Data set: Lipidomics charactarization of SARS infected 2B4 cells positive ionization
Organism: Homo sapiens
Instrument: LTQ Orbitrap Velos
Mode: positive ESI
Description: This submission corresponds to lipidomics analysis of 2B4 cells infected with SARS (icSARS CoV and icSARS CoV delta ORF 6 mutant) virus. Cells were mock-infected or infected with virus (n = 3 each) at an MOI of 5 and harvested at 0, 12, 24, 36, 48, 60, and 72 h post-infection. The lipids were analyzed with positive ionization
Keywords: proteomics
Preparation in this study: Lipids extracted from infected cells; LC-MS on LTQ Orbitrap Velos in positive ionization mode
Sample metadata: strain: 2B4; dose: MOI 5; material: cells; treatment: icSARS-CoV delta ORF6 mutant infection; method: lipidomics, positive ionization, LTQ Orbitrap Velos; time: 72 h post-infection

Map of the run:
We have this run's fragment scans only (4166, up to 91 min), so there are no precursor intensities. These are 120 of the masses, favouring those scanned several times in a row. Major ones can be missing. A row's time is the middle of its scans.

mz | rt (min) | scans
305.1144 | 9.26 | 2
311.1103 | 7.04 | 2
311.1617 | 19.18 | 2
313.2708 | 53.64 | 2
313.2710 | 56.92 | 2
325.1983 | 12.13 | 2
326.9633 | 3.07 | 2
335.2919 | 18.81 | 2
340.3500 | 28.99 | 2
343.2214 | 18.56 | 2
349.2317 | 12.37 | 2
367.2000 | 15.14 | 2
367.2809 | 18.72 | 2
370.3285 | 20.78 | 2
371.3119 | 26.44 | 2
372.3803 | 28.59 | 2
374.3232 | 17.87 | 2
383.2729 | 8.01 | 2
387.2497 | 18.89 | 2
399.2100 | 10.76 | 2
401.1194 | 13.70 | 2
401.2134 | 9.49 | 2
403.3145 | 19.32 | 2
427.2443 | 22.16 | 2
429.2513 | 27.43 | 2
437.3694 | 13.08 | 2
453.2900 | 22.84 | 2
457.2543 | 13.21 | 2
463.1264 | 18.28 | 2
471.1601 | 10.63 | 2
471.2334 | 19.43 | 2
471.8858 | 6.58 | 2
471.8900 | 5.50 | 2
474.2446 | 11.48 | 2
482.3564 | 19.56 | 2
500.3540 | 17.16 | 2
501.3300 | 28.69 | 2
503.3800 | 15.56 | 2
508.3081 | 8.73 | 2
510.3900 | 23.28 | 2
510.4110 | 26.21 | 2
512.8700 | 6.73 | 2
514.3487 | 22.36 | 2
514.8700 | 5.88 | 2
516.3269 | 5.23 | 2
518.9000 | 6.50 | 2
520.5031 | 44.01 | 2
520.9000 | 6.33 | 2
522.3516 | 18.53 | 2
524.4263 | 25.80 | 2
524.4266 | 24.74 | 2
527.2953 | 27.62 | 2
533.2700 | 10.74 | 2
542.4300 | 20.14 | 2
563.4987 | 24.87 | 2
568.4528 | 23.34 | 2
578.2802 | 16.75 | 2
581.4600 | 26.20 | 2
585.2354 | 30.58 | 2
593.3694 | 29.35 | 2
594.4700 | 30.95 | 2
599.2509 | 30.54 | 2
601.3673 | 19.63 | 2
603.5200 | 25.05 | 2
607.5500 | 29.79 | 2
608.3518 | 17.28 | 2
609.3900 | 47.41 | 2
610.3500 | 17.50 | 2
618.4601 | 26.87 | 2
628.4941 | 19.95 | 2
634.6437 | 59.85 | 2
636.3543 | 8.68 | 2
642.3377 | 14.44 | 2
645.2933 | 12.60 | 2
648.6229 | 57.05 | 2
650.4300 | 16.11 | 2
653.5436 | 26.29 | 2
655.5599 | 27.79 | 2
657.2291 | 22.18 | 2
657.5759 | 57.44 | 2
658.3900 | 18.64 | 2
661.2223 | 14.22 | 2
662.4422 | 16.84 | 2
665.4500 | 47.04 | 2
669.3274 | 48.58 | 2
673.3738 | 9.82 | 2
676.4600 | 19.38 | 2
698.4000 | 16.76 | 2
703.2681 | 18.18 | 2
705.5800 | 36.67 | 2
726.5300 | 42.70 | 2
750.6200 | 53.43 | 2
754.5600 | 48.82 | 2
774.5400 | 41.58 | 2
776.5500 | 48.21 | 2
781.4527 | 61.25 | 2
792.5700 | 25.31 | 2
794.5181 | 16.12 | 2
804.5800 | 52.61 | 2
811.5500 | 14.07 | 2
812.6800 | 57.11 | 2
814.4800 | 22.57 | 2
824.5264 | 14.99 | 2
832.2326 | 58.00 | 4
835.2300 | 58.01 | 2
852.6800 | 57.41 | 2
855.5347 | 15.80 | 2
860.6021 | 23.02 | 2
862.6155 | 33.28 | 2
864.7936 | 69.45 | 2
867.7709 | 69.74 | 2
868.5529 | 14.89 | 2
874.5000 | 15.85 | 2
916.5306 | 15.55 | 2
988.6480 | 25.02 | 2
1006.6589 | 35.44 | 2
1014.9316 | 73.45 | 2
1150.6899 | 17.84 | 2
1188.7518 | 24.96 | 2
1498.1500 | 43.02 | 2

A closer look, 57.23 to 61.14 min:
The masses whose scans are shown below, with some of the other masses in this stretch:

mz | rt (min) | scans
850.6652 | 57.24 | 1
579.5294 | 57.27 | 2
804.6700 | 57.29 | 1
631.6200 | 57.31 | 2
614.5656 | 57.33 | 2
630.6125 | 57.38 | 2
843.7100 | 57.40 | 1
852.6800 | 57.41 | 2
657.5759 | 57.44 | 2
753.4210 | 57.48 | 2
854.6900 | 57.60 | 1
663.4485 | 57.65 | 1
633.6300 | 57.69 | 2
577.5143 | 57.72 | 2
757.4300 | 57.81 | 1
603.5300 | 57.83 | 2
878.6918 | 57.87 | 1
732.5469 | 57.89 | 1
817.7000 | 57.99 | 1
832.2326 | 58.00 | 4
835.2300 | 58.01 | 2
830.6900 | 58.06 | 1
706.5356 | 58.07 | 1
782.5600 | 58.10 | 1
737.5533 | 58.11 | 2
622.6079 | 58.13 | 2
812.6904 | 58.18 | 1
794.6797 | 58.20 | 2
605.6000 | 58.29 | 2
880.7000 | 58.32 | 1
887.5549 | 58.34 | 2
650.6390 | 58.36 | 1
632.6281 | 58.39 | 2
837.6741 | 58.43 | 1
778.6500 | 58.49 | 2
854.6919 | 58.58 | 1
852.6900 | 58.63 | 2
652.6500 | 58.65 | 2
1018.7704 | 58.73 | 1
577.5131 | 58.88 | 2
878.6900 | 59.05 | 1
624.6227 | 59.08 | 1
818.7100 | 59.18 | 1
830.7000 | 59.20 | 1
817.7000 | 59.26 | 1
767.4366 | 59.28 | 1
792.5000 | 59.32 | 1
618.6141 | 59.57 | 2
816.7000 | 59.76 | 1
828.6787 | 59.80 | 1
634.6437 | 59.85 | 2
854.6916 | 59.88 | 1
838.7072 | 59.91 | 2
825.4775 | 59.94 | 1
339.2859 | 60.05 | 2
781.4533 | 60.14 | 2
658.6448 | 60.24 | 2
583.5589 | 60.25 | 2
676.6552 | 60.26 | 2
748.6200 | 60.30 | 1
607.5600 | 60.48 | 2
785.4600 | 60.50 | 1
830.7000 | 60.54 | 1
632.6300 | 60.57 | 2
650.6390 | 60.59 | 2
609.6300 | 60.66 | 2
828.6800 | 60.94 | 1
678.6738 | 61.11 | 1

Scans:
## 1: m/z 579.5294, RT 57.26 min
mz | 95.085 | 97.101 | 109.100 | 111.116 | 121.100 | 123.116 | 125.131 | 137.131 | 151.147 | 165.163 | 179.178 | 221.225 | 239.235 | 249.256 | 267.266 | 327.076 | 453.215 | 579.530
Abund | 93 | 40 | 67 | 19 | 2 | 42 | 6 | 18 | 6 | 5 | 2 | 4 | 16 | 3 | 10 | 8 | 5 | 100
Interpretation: Composition C37H71O4+; not identified further. (p = 1.00). Likely class: Glycerolipids.
Fragment ions: m/z 579.530 C37H71O4+ (precursor); m/z 267.266 C18H35O+; m/z 239.235 C16H31O+; m/z 165.163 C12H21+; m/z 151.147 C11H19+; m/z 137.131 C10H17+; m/z 125.131 C9H17+; m/z 123.116 C9H15+; m/z 111.116 C8H15+; m/z 109.100 C8H13+; m/z 97.101 C7H13+; m/z 95.085 C7H11+

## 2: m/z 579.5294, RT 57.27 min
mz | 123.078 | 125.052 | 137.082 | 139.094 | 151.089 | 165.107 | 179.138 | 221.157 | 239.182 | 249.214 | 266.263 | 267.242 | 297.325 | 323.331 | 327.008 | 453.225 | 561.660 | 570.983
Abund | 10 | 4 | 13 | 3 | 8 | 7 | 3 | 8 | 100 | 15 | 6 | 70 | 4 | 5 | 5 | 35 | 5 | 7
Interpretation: Composition C37H71O4+; not identified further. A better scan would help confirm this.

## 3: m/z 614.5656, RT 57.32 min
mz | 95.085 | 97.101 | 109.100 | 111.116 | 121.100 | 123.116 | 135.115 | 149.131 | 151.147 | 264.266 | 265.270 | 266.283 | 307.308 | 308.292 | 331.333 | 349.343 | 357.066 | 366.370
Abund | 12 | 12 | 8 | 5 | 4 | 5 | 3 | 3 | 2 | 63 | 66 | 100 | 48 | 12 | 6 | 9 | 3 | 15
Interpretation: Tentatively the lipid Cer 37:0;O4 (C37H75NO5, [M+H]+). A better scan would help confirm this. (p = 0.69).
Fragment ions: m/z 366.370 C24H48NO+; m/z 331.333 C24H43+; m/z 308.292 C20H38NO+; m/z 266.283 C18H36N+; m/z 264.266 C18H34N+; m/z 123.116 C9H15+; m/z 111.116 C8H15+; m/z 109.100 C8H13+; m/z 97.101 C7H13+; m/z 95.085 C7H11+

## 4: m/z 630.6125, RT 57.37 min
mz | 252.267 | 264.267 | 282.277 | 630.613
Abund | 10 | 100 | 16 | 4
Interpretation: [M+H-H2O]+ of Cer 18:1;O2/24:1, C42H81NO3 (rule-based lipid annotation).
Fragment ions: m/z 630.613 C42H80NO2+ (precursor); m/z 282.277 C18H36NO+; m/z 264.267 C18H34N+; m/z 252.267 C17H34N+

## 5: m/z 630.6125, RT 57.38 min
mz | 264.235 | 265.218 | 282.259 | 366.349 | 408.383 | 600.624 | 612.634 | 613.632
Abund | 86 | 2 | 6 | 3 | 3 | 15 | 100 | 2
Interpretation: Composition C42H80NO2+; not identified further. A better scan would help confirm this.

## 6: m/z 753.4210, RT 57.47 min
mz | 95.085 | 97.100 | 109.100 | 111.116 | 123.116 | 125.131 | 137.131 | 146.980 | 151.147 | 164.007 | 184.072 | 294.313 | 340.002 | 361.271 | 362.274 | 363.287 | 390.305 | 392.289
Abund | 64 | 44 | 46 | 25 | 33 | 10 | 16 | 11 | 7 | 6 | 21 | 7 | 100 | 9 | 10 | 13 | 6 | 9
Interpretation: Low-mass fragments fit 151.147 C11H19+, 137.131 C10H17+, 125.131 C9H17+, 123.116 C9H15+, 111.116 C8H15+, 109.100 C8H13+, 97.100 C7H13+, 95.085 C7H11+. No confident formula. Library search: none.

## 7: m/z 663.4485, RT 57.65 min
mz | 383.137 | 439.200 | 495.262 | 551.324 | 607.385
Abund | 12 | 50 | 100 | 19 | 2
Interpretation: Likely Tris(2,4-di-tert-butylphenyl)phosphate, CC(C)(C)c1ccc(OP(=O)(Oc2ccc(C(C)(C)C)cc2C(C)(C)C)Oc2ccc(C(C)(C)C)cc2C(C)(C)C)c(C(C)(C)C)c1 or a close isomer (C42H63O4P, [M+H]+). (p = 0.83). Likely class: Organic phosphoric acids and derivatives.
Fragment ions: m/z 551.324 C34H48O4P+ (C8H16 lost); m/z 495.262 C30H40O4P+ (C12H24 lost); m/z 439.200 C26H32O4P+; m/z 383.137 C22H24O4P+
Chance of each structure for C42H63O4P [M+H]+: Tris(2,4-di-tert-butylphenyl)phosphate, CC(C)(C)c1ccc(OP(=O)(Oc2ccc(C(C)(C)C)cc2C(C)(C)C)Oc2ccc(C(C)(C)C)cc2C(C)(C)C)c(C(C)(C)C)c1, p=0.43; tris(3,5-ditert-butylphenyl) phosphate, CC(C)(C)c1cc(OP(=O)(Oc2cc(C(C)(C)C)cc(C(C)(C)C)c2)Oc2cc(C(C)(C)C)cc(C(C)(C)C)c2)cc(C(C)(C)C)c1, p=0.03; other, p=0.54

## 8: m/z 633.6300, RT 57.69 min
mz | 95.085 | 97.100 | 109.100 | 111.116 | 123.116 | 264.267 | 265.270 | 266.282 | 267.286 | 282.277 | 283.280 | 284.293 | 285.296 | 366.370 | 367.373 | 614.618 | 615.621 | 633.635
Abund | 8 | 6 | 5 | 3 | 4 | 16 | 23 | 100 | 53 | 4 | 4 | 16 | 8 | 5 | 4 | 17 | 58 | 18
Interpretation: Losses from the precursor: H2O to 615.621. Low-mass fragments fit 109.100 C8H13+, 97.100 C7H13+, 95.085 C7H11+. No confident formula. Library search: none.

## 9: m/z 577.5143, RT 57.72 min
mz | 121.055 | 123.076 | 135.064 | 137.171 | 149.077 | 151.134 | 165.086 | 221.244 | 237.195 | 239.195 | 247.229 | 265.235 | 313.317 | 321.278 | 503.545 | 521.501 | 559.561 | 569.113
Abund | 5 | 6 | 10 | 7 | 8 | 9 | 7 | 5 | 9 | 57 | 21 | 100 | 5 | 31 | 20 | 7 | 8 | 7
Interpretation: Composition C37H69O4+; not identified further. A better scan would help confirm this.

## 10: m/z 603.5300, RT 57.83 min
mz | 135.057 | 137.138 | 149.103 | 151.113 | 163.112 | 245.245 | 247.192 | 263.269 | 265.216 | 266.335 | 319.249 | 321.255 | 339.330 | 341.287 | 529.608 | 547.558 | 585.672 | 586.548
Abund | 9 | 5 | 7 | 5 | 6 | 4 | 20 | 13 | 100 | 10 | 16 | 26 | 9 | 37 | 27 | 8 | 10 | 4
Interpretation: Tentative composition C39H71O4+. A better scan would help confirm this.

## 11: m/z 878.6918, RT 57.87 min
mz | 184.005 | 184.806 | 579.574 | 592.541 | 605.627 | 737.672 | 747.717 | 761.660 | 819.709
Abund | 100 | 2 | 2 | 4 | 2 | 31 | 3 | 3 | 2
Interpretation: Tentative composition C52H97NO7P+. A better scan would help confirm this. (p = 0.70).
Fragment ions: m/z 737.672 C50H89O3+ (C2H8NO4P lost)

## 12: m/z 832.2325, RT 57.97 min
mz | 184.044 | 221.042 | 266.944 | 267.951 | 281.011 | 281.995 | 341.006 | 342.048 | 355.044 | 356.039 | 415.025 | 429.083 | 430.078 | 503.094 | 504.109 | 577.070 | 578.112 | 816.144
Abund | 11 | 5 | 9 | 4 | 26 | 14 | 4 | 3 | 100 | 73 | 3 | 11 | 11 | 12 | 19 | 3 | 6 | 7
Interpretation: Reads as siloxane background ion. A better scan would help confirm this. (p = 0.93)

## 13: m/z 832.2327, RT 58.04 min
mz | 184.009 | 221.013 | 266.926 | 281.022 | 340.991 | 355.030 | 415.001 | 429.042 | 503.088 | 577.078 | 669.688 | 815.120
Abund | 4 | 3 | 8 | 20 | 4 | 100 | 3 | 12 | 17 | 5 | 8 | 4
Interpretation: Reads as siloxane background ion. A better scan would help confirm this. (p = 0.93)

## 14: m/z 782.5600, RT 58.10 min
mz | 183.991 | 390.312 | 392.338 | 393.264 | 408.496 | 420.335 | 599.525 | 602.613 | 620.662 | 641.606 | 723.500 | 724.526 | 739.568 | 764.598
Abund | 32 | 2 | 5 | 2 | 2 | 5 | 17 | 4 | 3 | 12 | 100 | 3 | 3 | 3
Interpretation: Tentative composition C42H82NNaO8P+. A better scan would help confirm this.

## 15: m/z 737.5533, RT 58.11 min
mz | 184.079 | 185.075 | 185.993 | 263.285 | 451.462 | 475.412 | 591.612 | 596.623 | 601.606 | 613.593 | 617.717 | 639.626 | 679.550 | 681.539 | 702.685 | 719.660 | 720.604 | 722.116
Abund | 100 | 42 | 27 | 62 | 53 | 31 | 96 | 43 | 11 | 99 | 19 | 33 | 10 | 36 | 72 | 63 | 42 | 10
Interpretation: Tentative composition C42H78N2O6P+. A better scan would help confirm this. Much of the strong signal is not assigned to this ion.

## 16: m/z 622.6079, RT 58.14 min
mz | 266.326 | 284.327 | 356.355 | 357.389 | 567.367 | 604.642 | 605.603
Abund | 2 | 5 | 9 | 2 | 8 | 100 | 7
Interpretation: Tentative composition C40H80NO3+.

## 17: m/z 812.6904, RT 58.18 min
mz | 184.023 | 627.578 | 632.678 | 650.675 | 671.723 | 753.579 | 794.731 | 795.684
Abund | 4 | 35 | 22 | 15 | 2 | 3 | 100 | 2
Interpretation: Tentative composition C48H94NO8+. Much of the strong signal is not assigned to this ion.

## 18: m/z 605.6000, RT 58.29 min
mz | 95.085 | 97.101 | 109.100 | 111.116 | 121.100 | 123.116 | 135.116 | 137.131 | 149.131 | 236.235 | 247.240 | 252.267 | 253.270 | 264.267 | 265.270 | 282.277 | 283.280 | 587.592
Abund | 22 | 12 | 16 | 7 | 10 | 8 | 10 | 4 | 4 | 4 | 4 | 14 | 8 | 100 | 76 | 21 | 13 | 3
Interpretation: Low-mass fragments fit 135.116 C10H15+, 123.116 C9H15+, 121.100 C9H13+, 111.116 C8H15+, 109.100 C8H13+, 97.101 C7H13+, 95.085 C7H11+. No confident formula. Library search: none.

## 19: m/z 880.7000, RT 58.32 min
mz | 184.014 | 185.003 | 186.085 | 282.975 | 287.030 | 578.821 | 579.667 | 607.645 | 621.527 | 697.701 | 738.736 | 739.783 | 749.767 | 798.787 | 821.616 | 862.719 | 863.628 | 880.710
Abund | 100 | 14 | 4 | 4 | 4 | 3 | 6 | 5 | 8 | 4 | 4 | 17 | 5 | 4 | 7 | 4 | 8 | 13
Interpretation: Tentative composition C52H97NO7P+. What was isolated is the M+2 isotope of that ion. (p = 0.50)

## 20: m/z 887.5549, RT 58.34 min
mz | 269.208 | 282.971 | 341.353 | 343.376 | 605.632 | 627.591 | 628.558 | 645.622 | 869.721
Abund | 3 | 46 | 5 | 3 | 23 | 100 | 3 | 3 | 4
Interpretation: C45H85NaO13P+; most likely C45H85O13P as [M+Na]+. No structure assigned. A better scan would help confirm this. (p = 0.93)

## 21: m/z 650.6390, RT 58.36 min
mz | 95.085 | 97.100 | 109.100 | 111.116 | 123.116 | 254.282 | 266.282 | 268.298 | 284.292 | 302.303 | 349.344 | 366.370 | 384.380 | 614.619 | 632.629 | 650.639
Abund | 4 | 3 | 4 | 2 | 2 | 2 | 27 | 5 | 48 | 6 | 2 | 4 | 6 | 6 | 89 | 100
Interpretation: Tentatively the lipid Cer 42:1;O2 (C42H83NO3, [M+H]+). (p = 0.51).
Fragment ions: m/z 650.639 C42H84NO3+ (precursor); m/z 632.629 C42H82NO2+ (H2O lost); m/z 614.619 C42H80NO+ (2 H2O lost); m/z 384.380 C24H50NO2+; m/z 366.370 C24H48NO+; m/z 302.303 C18H40NO2+; m/z 284.292 C18H38NO+; m/z 268.298 C18H38N+; m/z 266.282 C18H36N+; m/z 109.100 C8H13+; m/z 95.085 C7H11+

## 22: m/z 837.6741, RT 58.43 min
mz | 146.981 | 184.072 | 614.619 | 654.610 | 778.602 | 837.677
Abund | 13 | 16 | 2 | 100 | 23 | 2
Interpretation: Likely the lipid SM 42:1;O2 (C47H95N2O6P, [M+Na]+). (p = 0.81).
Fragment ions: m/z 837.677 C47H95N2NaO6P+ (precursor); m/z 778.602 C44H86NNaO6P+ (C3H9N lost); m/z 654.610 C42H81NNaO2+ (C5H14NO4P lost); m/z 146.981 C2H5NaO4P+

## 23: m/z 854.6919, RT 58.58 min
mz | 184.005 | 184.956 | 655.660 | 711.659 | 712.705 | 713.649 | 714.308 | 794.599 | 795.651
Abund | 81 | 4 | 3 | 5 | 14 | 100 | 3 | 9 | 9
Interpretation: Tentative composition C50H97NO7P+. A better scan would help confirm this. (p = 0.84).
Fragment ions: m/z 713.649 C44H90O4P+ (C6H7NO3 lost); m/z 711.659 C48H87O3+

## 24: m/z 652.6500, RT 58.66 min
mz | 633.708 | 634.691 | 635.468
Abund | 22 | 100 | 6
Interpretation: Reads as inorganic or metal-containing ion. (p = 0.80)

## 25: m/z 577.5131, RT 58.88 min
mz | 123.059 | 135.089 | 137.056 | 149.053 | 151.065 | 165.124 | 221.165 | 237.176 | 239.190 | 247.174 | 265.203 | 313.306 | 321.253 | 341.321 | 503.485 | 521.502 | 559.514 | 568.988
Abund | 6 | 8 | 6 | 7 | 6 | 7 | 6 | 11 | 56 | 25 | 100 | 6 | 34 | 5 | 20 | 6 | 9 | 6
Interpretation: Composition C37H69O4+; not identified further. A better scan would help confirm this.

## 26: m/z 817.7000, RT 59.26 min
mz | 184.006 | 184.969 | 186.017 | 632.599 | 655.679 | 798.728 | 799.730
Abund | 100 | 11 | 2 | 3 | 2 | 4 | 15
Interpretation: Tentative composition C47H96N2O6P+. What was isolated is the M+2 isotope of that ion.

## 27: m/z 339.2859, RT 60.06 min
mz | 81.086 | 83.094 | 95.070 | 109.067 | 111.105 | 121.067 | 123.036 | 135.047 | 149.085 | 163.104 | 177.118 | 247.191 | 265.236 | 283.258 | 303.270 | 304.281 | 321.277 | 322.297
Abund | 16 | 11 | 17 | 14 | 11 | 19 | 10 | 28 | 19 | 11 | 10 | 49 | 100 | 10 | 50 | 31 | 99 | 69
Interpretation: Composition C21H39O3+; not identified further. A better scan would help confirm this. Much of the strong signal is not assigned to this ion.

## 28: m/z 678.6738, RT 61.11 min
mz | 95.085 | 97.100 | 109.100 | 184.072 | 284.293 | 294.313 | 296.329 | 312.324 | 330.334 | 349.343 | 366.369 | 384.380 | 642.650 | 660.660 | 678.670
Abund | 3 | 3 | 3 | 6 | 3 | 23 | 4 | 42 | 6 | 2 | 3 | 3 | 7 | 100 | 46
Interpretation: C44H88NO3+; most likely C44H87NO3 as [M+H]+. No structure assigned. (p = 0.95).
Fragment ions: m/z 678.670 C44H88NO3+ (precursor); m/z 660.660 C44H86NO2+ (H2O lost); m/z 642.650 C44H84NO+ (2 H2O lost); m/z 330.334 C20H44NO2+; m/z 312.324 C20H42NO+; m/z 296.329 C20H42N+; m/z 294.313 C20H40N+

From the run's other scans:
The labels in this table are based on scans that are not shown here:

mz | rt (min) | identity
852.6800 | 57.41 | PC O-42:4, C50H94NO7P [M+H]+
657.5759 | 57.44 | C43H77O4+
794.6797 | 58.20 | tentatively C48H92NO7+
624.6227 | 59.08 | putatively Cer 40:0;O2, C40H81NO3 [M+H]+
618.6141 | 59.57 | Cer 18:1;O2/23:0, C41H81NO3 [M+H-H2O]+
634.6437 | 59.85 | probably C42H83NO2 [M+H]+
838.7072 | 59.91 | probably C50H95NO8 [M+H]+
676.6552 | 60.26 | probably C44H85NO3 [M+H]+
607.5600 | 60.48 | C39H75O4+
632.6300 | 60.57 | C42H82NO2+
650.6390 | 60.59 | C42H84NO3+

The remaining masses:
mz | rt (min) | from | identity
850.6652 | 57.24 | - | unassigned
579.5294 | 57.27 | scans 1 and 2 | C37H71O4+
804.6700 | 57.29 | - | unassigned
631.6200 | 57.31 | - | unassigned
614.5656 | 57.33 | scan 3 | tentatively Cer 37:0;O4, C37H75NO5 [M+H]+
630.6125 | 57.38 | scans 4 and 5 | Cer 18:1;O2/24:1, C42H81NO3 [M+H-H2O]+
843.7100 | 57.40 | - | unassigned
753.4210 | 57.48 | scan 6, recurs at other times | unassigned (perhaps background, or a peak's tail)
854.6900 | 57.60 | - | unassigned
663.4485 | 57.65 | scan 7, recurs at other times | likely Tris(2,4-di-tert-butylphenyl)phosphate or an isomer, C42H63O4P [M+H]+, usually a lab contaminant (perhaps background, or a peak's tail)
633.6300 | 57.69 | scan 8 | unassigned
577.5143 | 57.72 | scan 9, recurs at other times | probably C37H69O4+ (perhaps background, or a peak's tail)
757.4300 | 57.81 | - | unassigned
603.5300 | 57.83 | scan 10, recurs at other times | tentatively C39H71O4+ (perhaps background, or a peak's tail)
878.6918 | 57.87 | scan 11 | tentatively C52H97NO7P+
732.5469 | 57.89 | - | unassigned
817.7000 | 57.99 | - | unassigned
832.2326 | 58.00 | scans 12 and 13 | probably a siloxane background ion
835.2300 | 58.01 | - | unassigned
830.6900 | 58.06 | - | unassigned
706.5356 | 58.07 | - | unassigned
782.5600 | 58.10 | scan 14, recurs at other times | tentatively C42H82NNaO8P+ (perhaps background, or a peak's tail)
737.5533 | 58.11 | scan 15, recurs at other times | tentatively C42H78N2O6P+ (the spectrum may be mixed) (perhaps background, or a peak's tail)
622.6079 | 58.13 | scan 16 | tentatively C40H80NO3+
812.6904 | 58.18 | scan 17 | tentatively C48H94NO8+ (the spectrum may be mixed)
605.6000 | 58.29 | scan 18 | unassigned
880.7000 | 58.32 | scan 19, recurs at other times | perhaps an isotope peak of C52H97NO7P+ (perhaps background, or a peak's tail)
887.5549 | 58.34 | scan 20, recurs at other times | probably C45H85O13P [M+Na]+ (perhaps background, or a peak's tail)
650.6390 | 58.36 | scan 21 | tentatively Cer 42:1;O2, C42H83NO3 [M+H]+
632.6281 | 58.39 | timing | probably [M+H-H2O]+ of the molecule that gives 650.6390 (tentatively Cer 42:1;O2)
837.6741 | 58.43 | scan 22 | likely SM 42:1;O2, C47H95N2O6P [M+Na]+
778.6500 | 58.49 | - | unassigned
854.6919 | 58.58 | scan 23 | tentatively C50H97NO7P+
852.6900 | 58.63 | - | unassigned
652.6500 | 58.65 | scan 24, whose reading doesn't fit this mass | unassigned
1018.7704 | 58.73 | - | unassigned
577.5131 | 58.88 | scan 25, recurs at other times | probably C37H69O4+ (perhaps background, or a peak's tail)
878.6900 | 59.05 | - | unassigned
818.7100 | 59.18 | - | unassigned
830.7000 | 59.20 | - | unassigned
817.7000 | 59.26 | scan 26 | perhaps an isotope peak of C47H96N2O6P+
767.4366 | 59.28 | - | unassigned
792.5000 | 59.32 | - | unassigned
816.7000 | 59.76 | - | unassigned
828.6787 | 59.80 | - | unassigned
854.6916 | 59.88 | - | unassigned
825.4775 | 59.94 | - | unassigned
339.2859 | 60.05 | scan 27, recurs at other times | probably C21H39O3+ (the spectrum may be mixed) (perhaps background, or a peak's tail)
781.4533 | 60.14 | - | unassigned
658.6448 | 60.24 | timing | probably [M+H-H2O]+ of the molecule that gives 676.6552 (C44H85NO3)
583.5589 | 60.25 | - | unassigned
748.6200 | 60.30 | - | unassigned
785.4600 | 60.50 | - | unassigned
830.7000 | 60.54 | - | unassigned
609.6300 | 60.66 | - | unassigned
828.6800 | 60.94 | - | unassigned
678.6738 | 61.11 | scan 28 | probably C44H87NO3 [M+H]+

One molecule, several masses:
- At 58.36 min, 2 masses probably come from one molecule, tentatively Cer 42:1;O2 (C42H83NO3): 650.6390 [M+H]+ and 632.6281 [M+H-H2O]+.
- At 60.26 min, 2 masses probably come from one molecule, C44H85NO3: 676.6552 [M+H]+ and 658.6448 [M+H-H2O]+.